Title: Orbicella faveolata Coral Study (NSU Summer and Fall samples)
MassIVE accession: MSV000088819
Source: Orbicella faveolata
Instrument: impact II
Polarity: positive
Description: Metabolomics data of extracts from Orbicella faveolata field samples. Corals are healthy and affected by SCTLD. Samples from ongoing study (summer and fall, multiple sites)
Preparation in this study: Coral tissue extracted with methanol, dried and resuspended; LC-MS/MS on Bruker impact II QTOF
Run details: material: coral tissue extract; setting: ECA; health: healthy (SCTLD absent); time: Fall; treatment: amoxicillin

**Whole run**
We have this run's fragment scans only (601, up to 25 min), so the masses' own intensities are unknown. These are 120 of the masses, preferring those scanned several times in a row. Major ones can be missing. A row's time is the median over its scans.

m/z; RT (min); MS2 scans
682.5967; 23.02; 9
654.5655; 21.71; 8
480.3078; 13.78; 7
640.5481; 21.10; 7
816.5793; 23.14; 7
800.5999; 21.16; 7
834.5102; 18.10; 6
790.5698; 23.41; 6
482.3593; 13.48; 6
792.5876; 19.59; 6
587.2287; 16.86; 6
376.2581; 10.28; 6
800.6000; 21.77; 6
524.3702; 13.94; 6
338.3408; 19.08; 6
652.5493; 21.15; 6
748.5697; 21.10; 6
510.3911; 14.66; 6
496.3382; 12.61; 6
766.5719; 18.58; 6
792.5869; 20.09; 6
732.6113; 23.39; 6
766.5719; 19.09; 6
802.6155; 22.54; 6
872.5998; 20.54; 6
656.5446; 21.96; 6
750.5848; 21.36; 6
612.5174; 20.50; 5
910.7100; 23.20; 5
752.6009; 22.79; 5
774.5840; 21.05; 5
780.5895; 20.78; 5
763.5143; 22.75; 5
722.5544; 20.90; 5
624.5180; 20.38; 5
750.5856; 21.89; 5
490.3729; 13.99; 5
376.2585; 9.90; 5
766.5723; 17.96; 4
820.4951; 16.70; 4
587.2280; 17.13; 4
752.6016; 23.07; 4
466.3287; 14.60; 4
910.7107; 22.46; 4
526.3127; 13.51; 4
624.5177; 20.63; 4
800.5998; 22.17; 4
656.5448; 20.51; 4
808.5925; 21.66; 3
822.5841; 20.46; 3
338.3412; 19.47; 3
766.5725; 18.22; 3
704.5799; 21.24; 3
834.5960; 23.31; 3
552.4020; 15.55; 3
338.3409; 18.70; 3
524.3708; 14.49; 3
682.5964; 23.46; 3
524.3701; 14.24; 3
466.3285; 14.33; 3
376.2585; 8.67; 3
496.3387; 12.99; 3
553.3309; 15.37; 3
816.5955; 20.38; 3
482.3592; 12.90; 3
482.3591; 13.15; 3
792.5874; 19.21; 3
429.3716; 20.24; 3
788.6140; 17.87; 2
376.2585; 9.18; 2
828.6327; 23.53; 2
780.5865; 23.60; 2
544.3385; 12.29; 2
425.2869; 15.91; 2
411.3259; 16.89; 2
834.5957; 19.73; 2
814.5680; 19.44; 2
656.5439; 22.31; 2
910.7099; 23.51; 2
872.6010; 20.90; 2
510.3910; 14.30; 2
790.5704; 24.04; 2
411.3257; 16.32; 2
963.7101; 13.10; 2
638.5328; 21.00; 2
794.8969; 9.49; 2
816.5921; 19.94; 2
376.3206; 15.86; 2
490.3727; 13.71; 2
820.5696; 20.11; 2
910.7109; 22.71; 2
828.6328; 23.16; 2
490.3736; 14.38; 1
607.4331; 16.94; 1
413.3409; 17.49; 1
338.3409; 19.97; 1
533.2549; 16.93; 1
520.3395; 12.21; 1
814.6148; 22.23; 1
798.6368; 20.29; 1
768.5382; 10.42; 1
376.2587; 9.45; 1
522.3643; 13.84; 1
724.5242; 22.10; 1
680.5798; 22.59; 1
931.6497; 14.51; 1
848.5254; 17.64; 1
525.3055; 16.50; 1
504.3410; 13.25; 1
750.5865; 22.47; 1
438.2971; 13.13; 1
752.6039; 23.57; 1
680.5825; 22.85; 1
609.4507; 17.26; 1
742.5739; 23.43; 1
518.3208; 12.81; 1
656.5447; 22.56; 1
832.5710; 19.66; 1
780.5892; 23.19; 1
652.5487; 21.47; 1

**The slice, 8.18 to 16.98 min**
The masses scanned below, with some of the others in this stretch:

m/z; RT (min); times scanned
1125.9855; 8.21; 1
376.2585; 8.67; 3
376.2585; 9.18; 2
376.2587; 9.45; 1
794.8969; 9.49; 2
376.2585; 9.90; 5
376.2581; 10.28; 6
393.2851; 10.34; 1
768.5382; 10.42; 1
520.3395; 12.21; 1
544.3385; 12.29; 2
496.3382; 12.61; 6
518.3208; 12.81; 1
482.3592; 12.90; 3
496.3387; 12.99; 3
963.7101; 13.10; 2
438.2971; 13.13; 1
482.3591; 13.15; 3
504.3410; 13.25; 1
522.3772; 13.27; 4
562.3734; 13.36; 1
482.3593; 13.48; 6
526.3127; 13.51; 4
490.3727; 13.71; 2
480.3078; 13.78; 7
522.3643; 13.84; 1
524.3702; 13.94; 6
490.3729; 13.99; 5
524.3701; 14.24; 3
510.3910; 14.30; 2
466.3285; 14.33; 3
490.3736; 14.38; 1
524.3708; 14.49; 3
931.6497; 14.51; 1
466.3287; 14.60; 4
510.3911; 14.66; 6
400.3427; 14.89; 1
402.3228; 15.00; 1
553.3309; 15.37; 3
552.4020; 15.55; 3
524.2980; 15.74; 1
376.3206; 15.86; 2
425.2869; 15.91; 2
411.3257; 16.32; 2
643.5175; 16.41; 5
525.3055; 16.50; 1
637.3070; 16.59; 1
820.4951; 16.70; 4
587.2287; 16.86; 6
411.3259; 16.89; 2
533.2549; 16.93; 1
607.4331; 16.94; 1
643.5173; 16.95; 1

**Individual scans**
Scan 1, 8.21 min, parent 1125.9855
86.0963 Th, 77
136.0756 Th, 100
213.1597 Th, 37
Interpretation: Ion formula probably C67H134N2O8P+.
Peaks: 86.0963 = C5H12N+; 136.0756 = C8H10NO+; 213.1597 = C11H21N2O2+

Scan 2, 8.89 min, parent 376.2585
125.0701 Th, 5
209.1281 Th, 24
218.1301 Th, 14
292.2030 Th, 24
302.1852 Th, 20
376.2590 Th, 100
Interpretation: [M+H]+ of C21H33N3O3; best candidate, uncertain: CC(C)(C)C(=O)Nc1cc(NC(=O)C(C)(C)C)cc(NC(=O)C(C)(C)C)c1. (p = 0.68).
Peaks: 125.0701 = C6H9N2O+; 209.1281 = C11H17N2O2+; 218.1301 = C14H18O2+•; 292.2030 = C18H28O3+•; 302.1852 = C17H24N3O2+ (loss of C4H10O); 376.2590 = C21H34N3O3+ precursor
Structure candidates for C21H33N3O3 [M+H]+, most likely first: 0.68 CC(C)(C)C(=O)Nc1cc(NC(=O)C(C)(C)C)cc(NC(=O)C(C)(C)C)c1; 0.06 N-[3,5-bis(2-methylbutanoylamino)phenyl]-2-methylbutanamide, CCC(C)C(=O)Nc1cc(NC(=O)C(C)CC)cc(NC(=O)C(C)CC)c1; 0.03 N-[3,5-bis(3-methylbutanoylamino)phenyl]-3-methylbutanamide, CC(C)CC(=O)Nc1cc(NC(=O)CC(C)C)cc(NC(=O)CC(C)C)c1; 0.23 something else

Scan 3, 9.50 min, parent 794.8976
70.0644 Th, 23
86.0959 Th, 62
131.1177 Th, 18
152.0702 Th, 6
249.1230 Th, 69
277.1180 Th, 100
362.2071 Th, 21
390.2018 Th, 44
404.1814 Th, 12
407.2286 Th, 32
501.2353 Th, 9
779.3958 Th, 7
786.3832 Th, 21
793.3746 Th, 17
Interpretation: Low-mass fragments fit 131.1177 C6H15N2O+, 86.0959 C5H12N+, 70.0644 C4H8N+. Possible markers: 86.0959 (leucine or isoleucine immonium), 70.0644 (proline immonium).

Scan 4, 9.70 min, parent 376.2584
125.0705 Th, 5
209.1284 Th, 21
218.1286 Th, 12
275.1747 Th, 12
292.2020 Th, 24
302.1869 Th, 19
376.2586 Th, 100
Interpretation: [M+H]+ of C21H33N3O3; best candidate, uncertain: CC(C)(C)C(=O)Nc1cc(NC(=O)C(C)(C)C)cc(NC(=O)C(C)(C)C)c1. (p = 0.68). Likely class: Benzene and substituted derivatives.
Peaks: 125.0705 = C6H9N2O+; 209.1284 = C11H17N2O2+; 218.1286 = C12H16N3O+; 275.1747 = C16H23N2O2+; 292.2020 = C16H26N3O2+ (loss of C5H8O); 376.2586 = C21H34N3O3+ precursor
Structure candidates for C21H33N3O3 [M+H]+, most likely first: 0.68 CC(C)(C)C(=O)Nc1cc(NC(=O)C(C)(C)C)cc(NC(=O)C(C)(C)C)c1; 0.32 something else

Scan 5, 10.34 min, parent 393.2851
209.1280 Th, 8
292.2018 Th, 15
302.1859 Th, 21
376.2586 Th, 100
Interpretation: [M+NH4]+ of C21H33N3O3; best candidate, uncertain: CC(C)(C)C(=O)Nc1cc(NC(=O)C(C)(C)C)cc(NC(=O)C(C)(C)C)c1. (p = 0.65). Likely class: Benzene and substituted derivatives.
Peaks: 209.1280 = C11H17N2O2+; 292.2018 = C16H26N3O2+; 302.1859 = C19H26O3+•; 376.2586 = C21H34N3O3+ (loss of NH3)
Structure candidates for C21H33N3O3 [M+NH4]+, most likely first: 0.65 CC(C)(C)C(=O)Nc1cc(NC(=O)C(C)(C)C)cc(NC(=O)C(C)(C)C)c1; 0.05 N-[3,5-bis(2-methylbutanoylamino)phenyl]-2-methylbutanamide, CCC(C)C(=O)Nc1cc(NC(=O)C(C)CC)cc(NC(=O)C(C)CC)c1; 0.30 something else

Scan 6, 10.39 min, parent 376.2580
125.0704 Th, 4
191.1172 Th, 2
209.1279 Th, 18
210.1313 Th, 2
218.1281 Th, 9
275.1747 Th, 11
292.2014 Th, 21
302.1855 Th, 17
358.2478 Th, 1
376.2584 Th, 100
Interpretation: Comes out with scan 5, and together they fit one molecule, C21H33N3O3, as [M+NH4]+ there and [M+H]+ here. [M+H]+ of C21H33N3O3; best candidate, uncertain: CC(C)(C)C(=O)Nc1cc(NC(=O)C(C)(C)C)cc(NC(=O)C(C)(C)C)c1. (p = 0.69). Likely class: Benzene and substituted derivatives.
Peaks: 125.0704 = C6H9N2O+; 191.1172 = C11H15N2O+; 209.1279 = C11H17N2O2+; 218.1281 = C12H16N3O+; 275.1747 = C16H23N2O2+; 292.2014 = C16H26N3O2+ (loss of C5H8O); 302.1855 = C17H24N3O2+ (loss of C4H10O); 376.2584 = C21H34N3O3+ precursor
Structure candidates for C21H33N3O3 [M+H]+, most likely first: 0.69 CC(C)(C)C(=O)Nc1cc(NC(=O)C(C)(C)C)cc(NC(=O)C(C)(C)C)c1; 0.31 something else

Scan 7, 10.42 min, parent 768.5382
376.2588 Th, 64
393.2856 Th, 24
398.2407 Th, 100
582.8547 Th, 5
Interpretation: Comes out with scan 5, and the two masses fit one molecule, C21H33N3O3, as [M+NH4]+ there and [2M+NH4]+ here. So this ion is probably C42H70N7O6+.
Peaks: 376.2588 = C21H34N3O3+; 393.2856 = C21H37N4O3+

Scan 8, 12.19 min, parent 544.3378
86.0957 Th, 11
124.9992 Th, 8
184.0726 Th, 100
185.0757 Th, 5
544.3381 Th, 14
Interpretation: A weak lead: LPC 20:4, C28H50NO7P, [M+H]+. (p = 0.53).
Peaks: 86.0957 = C5H12N+; 124.9992 = C2H6O4P+; 544.3381 = C28H51NO7P+ precursor

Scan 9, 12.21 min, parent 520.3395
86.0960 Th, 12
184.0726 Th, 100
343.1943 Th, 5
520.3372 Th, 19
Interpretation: Probably LPC 18:2, C26H50NO7P, as [M+H]+. (p = 0.78).
Peaks: 86.0960 = C5H12N+; 520.3372 = C26H51NO7P+ precursor

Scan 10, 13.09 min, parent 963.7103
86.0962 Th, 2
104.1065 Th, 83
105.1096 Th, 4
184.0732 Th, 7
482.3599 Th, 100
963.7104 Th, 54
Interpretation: Ion formula probably C48H105N2O12P2+. (p = 0.89). Likely class: Glycerophospholipids.
Peaks: 104.1065 = C5H14NO+; 963.7104 = C48H105N2O12P2+ precursor

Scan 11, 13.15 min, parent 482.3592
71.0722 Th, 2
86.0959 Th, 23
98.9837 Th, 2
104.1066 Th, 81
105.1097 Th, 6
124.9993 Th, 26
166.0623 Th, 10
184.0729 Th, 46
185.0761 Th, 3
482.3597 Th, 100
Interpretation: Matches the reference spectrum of LPC O-16:0: C24H52NO6P, ion [M+H]+. Belongs to ether lysophosphatidylcholine.
Peaks: 86.0959 = C5H12N+; 98.9837 = H4O4P+; 104.1066 = C5H14NO+; 124.9993 = C2H6O4P+; 166.0623 = C5H13NO3P+; 482.3597 = C24H53NO6P+ precursor

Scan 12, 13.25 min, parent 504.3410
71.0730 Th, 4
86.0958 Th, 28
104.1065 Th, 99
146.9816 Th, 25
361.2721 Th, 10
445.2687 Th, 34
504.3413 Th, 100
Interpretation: A weak lead: LPC O-16:0, C24H52NO6P, [M+Na]+. (p = 0.59).
Peaks: 86.0958 = C5H12N+; 104.1065 = C5H14NO+; 146.9816 = C2H5NaO4P+; 445.2687 = C21H43NaO6P+ (loss of C3H9N); 504.3413 = C24H52NNaO6P+ precursor

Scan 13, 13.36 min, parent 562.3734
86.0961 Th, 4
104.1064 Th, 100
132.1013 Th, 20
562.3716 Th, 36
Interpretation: [M+H]+ of C32H51NO7; a weak lead is LDGCC 22:6, CCC=CCC=CCC=CCC=CCC=CCC=CCCC(=O)OCC(O)COC(OCC[N+](C)(C)C)C(=O)[O-] or something close to it. (p = 0.67). Likely class: Glycerolipids.
Peaks: 104.1064 = C5H14NO+; 132.1013 = C6H14NO2+; 562.3716 = C32H52NO7+ precursor

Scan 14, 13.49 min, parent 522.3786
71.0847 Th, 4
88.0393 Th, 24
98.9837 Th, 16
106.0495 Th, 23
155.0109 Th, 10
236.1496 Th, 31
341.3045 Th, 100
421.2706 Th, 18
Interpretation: Ion formula probably C30H52NO6+. This scan alone may not settle the call. (p = 0.65).
Peaks: 71.0847 = C5H11+; 88.0393 = C3H6NO2+; 106.0495 = C3H8NO3+; 236.1496 = C10H22NO5+; 341.3045 = C21H41O3+

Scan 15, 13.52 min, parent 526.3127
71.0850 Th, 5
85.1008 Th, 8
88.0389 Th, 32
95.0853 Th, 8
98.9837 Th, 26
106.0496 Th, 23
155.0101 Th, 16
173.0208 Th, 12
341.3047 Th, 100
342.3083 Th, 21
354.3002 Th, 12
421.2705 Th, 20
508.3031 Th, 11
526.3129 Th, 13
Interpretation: A weak lead: LPS 18:0, C24H48NO9P, [M+H]+. (p = 0.68).
Peaks: 71.0850 = C5H11+; 85.1008 = C6H13+; 88.0389 = C3H6NO2+; 95.0853 = C7H11+; 98.9837 = H4O4P+; 106.0496 = C3H8NO3+; 155.0101 = C3H8O5P+; 173.0208 = C3H10O6P+; 341.3047 = C21H41O3+; 354.3002 = C21H40NO3+; 421.2705 = C21H42O6P+; 508.3031 = C24H47NO8P+ (loss of H2O); 526.3129 = C24H49NO9P+ precursor

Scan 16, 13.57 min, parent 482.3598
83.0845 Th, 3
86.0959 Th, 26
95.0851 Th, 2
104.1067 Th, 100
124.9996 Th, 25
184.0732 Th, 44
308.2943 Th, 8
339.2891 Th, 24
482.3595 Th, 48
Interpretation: Probably LPC O-16:0, C24H52NO6P, as [M+H]+. (p = 0.73).
Peaks: 86.0959 = C5H12N+; 104.1067 = C5H14NO+; 124.9996 = C2H6O4P+; 339.2891 = C21H39O3+; 482.3595 = C24H53NO6P+ precursor

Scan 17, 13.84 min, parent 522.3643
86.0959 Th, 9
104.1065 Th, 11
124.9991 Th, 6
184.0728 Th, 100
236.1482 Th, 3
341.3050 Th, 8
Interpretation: Low-mass fragments fit 104.1065 C5H14NO+, 86.0959 C5H12N+.

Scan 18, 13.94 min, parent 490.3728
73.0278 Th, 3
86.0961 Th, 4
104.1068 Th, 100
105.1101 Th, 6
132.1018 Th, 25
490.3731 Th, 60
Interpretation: Likely LDGCC 16:0, CCCCCCCCCCCCCCCC(=O)OCC(O)COC(OCC[N+](C)(C)C)C(=O)[O-] or a close isomer (C26H51NO7, [M+H]+). (p = 0.84).
Peaks: 86.0961 = C5H12N+; 104.1068 = C5H14NO+; 132.1018 = C6H14NO2+; 490.3731 = C26H52NO7+ precursor

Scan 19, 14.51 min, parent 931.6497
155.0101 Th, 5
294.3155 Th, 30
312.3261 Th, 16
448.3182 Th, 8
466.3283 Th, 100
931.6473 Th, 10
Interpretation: Ion formula probably C46H97N2O12P2+. (p = 0.80).
Peaks: 155.0101 = C3H8O5P+; 294.3155 = C20H40N+; 312.3261 = C20H42NO+; 931.6473 = C46H97N2O12P2+ precursor

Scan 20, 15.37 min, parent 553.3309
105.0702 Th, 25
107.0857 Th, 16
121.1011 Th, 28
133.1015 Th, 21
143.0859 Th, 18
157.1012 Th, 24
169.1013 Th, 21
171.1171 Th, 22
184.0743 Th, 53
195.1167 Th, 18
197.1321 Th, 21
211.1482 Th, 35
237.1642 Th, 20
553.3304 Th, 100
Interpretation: Low-mass fragments fit 171.1171 C13H15+, 169.1013 C13H13+, 157.1012 C12H13+, 143.0859 C11H11+, 133.1015 C10H13+, 121.1011 C9H13+, 107.0857 C8H11+, 105.0702 C8H9+. Formula candidates: C25H49N2O11+ 0.22.

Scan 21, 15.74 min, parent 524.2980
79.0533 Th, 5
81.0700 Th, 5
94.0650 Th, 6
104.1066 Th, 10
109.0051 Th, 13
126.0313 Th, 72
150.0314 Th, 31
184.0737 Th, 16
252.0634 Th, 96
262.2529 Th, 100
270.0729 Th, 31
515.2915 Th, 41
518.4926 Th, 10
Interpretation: A weak lead: PC 16:1;O, C24H46NO9P, [M+H]+. This spectrum alone may not be enough to confirm it. (p = 0.56).
Peaks: 79.0533 = C6H7+; 81.0700 = C6H9+; 94.0650 = C6H8N+; 104.1066 = C5H14NO+; 109.0051 = C2H6O3P+; 126.0313 = C2H9NO3P+; 150.0314 = C4H9NO3P+; 262.2529 = C18H32N+; 270.0729 = C8H17NO7P+

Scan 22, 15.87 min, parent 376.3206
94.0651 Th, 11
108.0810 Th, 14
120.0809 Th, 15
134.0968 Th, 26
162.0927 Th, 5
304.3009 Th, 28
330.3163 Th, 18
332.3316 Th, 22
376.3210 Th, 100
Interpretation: The ion is C24H42NO2+. (p = 0.99).
Peaks: 94.0651 = C6H8N+; 108.0810 = C7H10N+; 120.0809 = C8H10N+; 134.0968 = C9H12N+; 330.3163 = C23H40N+ (loss of CH2O2); 332.3316 = C23H42N+ (loss of CO2); 376.3210 = C24H42NO2+ precursor

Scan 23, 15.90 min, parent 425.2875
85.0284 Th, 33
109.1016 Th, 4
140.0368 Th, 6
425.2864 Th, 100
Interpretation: Ion formula probably C22H42NaO6+. This ion alone may not settle the call. (p = 0.53).
Peaks: 85.0284 = C4H5O2+; 109.1016 = C8H13+; 425.2864 = C22H42NaO6+ precursor

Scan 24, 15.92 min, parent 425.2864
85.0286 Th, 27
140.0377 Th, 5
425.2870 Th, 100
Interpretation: Ion formula probably C22H42NaO6+. This ion alone may not settle the call. (p = 0.69).
Peaks: 85.0286 = C4H5O2+; 425.2870 = C22H42NaO6+ precursor

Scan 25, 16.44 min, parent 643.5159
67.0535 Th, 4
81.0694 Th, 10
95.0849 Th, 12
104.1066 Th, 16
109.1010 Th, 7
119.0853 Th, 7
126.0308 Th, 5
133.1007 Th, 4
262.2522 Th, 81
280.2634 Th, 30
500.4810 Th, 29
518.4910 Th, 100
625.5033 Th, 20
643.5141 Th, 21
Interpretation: C36H72N2O5P+; most likely C36H71N2O5P as [M+H]+. No structure assigned. (p = 0.73).
Peaks: 81.0694 = C6H9+; 95.0849 = C7H11+; 104.1066 = C5H14NO+; 109.1010 = C8H13+; 119.0853 = C9H11+; 126.0308 = C2H9NO3P+; 262.2522 = C18H32N+; 280.2634 = C18H34NO+; 500.4810 = C34H62NO+; 518.4910 = C34H64NO2+; 625.5033 = C36H70N2O4P+ (loss of H2O); 643.5141 = C36H72N2O5P+ precursor
Structure candidates for C36H71N2O5P [M+H]+, most likely first: 0.57 CCCCCCCCCC=CCCC=CC(O)C(COP(=O)(O)CCN)NC(=O)CCCCCCCCCCCCCCC; 0.43 something else

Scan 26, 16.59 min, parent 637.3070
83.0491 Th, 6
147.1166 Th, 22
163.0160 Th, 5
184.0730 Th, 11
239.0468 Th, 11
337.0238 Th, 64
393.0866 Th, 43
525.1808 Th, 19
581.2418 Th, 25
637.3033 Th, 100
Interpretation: [M+H]+ of C33H50O8P2; best candidate, uncertain: CC(C)(C)c1ccc(OP2(=O)OCC3(CO2)COP(=O)(Oc2ccc(C(C)(C)C)cc2C(C)(C)C)OC3)c(C(C)(C)C)c1. (p = 0.63).
Peaks: 83.0491 = C5H7O+; 147.1166 = C11H15+; 393.0866 = C15H23O8P2+; 525.1808 = C25H35O8P2+; 581.2418 = C29H43O8P2+ (loss of C4H8); 637.3033 = C33H51O8P2+ precursor
Structure candidates for C33H50O8P2 [M+H]+, most likely first: 0.63 CC(C)(C)c1ccc(OP2(=O)OCC3(CO2)COP(=O)(Oc2ccc(C(C)(C)C)cc2C(C)(C)C)OC3)c(C(C)(C)C)c1; 0.37 something else

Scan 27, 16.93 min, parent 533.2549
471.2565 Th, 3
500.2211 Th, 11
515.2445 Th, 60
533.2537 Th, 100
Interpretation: C33H33N4O3+; most likely C33H32N4O3 as [M+H]+. No structure assigned. (p = 0.80). Likely class: Tetrapyrroles and derivatives.
Peaks: 500.2211 = C32H28N4O2+•; 515.2445 = C33H31N4O2+ (loss of H2O); 533.2537 = C33H33N4O3+ precursor

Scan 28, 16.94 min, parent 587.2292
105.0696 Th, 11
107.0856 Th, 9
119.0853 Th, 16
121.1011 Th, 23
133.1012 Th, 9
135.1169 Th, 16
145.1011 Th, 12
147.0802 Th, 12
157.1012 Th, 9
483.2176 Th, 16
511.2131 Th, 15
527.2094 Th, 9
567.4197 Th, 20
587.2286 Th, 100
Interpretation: Ion formula probably C25H40NaO14+. This scan alone may not settle the call. (p = 0.72).
Peaks: 105.0696 = C8H9+; 107.0856 = C8H11+; 119.0853 = C9H11+; 121.1011 = C9H13+; 133.1012 = C10H13+; 135.1169 = C10H15+; 145.1011 = C11H13+; 147.0802 = C10H11O+; 157.1012 = C12H13+; 483.2176 = C22H36NaO10+; 587.2286 = C25H40NaO14+ precursor

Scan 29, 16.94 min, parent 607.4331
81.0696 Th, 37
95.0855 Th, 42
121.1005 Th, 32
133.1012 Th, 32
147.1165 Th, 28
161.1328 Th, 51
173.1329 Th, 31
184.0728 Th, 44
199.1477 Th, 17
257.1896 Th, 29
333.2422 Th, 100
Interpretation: Formula candidates: C32H64O8P+ 0.63; C39H59O5+ 0.21. Top candidate: [M+H]+ of C32H63O8P. If C32H64O8P+: fragment formulas: 333.2422 C21H33O3+, 257.1896 C18H25O+, 199.1477 C15H19+, 173.1329 C13H17+, 161.1328 C12H17+, 147.1165 C11H15+, 133.1012 C10H13+, 121.1005 C9H13+, 95.0855 C7H11+, 81.0696 C6H9+.

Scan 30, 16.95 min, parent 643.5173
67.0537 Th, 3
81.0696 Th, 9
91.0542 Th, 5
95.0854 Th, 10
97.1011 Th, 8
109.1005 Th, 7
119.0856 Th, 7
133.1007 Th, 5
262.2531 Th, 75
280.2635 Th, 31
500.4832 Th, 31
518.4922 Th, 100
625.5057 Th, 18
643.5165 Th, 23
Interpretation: C36H72N2O5P+; most likely C36H71N2O5P as [M+H]+. No structure assigned. (p = 0.73).
Peaks: 81.0696 = C6H9+; 91.0542 = C7H7+; 95.0854 = C7H11+; 97.1011 = C7H13+; 109.1005 = C8H13+; 119.0856 = C9H11+; 133.1007 = C10H13+; 262.2531 = C18H32N+; 280.2635 = C18H34NO+; 500.4832 = C34H62NO+; 518.4922 = C34H64NO2+; 625.5057 = C36H70N2O4P+ (loss of H2O); 643.5165 = C36H72N2O5P+ precursor
Structure candidates for C36H71N2O5P [M+H]+, most likely first: 0.57 CCCCCCCCCC=CCCC=CC(O)C(COP(=O)(O)CCN)NC(=O)CCCCCCCCCCCCCCC; 0.43 something else

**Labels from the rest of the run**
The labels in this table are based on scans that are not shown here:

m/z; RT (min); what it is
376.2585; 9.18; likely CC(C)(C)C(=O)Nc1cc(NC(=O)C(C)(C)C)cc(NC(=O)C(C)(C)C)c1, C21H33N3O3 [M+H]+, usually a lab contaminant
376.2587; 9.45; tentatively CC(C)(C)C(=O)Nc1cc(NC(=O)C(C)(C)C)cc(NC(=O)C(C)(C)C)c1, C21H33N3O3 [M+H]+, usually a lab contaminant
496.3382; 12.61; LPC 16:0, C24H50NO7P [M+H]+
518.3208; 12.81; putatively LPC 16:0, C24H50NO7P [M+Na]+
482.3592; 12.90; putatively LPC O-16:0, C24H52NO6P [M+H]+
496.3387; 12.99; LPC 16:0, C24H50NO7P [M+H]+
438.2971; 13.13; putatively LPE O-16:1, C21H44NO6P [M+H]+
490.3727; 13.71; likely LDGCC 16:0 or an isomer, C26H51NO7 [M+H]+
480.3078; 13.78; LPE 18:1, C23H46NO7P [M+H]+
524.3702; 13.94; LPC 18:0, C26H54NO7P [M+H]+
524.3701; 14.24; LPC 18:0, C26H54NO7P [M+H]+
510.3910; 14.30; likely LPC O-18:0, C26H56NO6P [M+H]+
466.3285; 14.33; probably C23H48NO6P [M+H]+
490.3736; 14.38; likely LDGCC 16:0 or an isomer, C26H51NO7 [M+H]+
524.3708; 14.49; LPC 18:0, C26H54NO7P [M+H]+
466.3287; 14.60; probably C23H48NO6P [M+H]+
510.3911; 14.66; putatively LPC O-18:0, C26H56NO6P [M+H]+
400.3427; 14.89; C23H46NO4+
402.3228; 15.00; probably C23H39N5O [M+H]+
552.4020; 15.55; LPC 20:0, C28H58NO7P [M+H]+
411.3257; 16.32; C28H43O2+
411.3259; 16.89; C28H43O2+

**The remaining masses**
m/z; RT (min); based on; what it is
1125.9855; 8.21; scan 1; tentatively C67H134N2O8P+
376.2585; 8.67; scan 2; tentatively CC(C)(C)C(=O)Nc1cc(NC(=O)C(C)(C)C)cc(NC(=O)C(C)(C)C)c1, C21H33N3O3 [M+H]+, usually a lab contaminant
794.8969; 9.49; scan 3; unlabelled
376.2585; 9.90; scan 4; tentatively CC(C)(C)C(=O)Nc1cc(NC(=O)C(C)(C)C)cc(NC(=O)C(C)(C)C)c1, C21H33N3O3 [M+H]+, usually a lab contaminant
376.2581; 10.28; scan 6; tentatively CC(C)(C)C(=O)Nc1cc(NC(=O)C(C)(C)C)cc(NC(=O)C(C)(C)C)c1, C21H33N3O3 [M+H]+, usually a lab contaminant
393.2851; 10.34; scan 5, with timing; probably [M+NH4]+ of the molecule that gives 376.2581 (C21H33N3O3), usually a lab contaminant
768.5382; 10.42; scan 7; tentatively C42H70N7O6+
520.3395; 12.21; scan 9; likely LPC 18:2, C26H50NO7P [M+H]+
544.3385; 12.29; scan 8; tentatively LPC 20:4, C28H50NO7P [M+H]+
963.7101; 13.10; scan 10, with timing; probably [2M+H]+ of the molecule that gives 482.3591 (putatively LPC O-16:0)
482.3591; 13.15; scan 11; putatively LPC O-16:0, C24H52NO6P [M+H]+
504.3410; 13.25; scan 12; tentatively LPC O-16:0, C24H52NO6P [M+Na]+
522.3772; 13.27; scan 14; tentatively C30H52NO6+
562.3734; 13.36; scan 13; tentatively LDGCC 22:6 or an isomer, C32H51NO7 [M+H]+
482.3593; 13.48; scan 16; likely LPC O-16:0, C24H52NO6P [M+H]+
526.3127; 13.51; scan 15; tentatively LPS 18:0, C24H48NO9P [M+H]+
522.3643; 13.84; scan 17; unlabelled
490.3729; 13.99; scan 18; likely LDGCC 16:0 or an isomer, C26H51NO7 [M+H]+
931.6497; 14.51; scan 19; tentatively C46H97N2O12P2+
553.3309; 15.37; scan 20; unlabelled
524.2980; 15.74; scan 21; tentatively PC 16:1;O, C24H46NO9P [M+H]+
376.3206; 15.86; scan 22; C24H42NO2+
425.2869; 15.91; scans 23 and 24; tentatively C22H42NaO6+
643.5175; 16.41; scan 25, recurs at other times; probably C36H71N2O5P [M+H]+ (perhaps background, or a peak's tail)
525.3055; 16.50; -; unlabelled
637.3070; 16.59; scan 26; tentatively CC(C)(C)c1ccc(OP2(=O)OCC3(CO2)COP(=O)(Oc2ccc(C(C)(C)C)cc2C(C)(C)C)OC3)c(C(C)(C)C)c1, C33H50O8P2 [M+H]+, usually a lab contaminant
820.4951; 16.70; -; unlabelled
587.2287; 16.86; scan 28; tentatively C25H40NaO14+
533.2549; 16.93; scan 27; probably C33H32N4O3 [M+H]+
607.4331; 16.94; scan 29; unlabelled
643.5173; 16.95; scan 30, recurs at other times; probably C36H71N2O5P [M+H]+ (perhaps background, or a peak's tail)

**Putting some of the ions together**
- At 10.28 min, 2 masses probably come from one molecule, tentatively CC(C)(C)C(=O)Nc1cc(NC(=O)C(C)(C)C)cc(NC(=O)C(C)(C)C)c1 (C21H33N3O3), usually a lab contaminant: 376.2581 [M+H]+ and 393.2851 [M+NH4]+.
- At 13.15 min, 2 masses probably come from one molecule, putatively LPC O-16:0 (C24H52NO6P): 482.3591 [M+H]+ and 963.7101 [2M+H]+.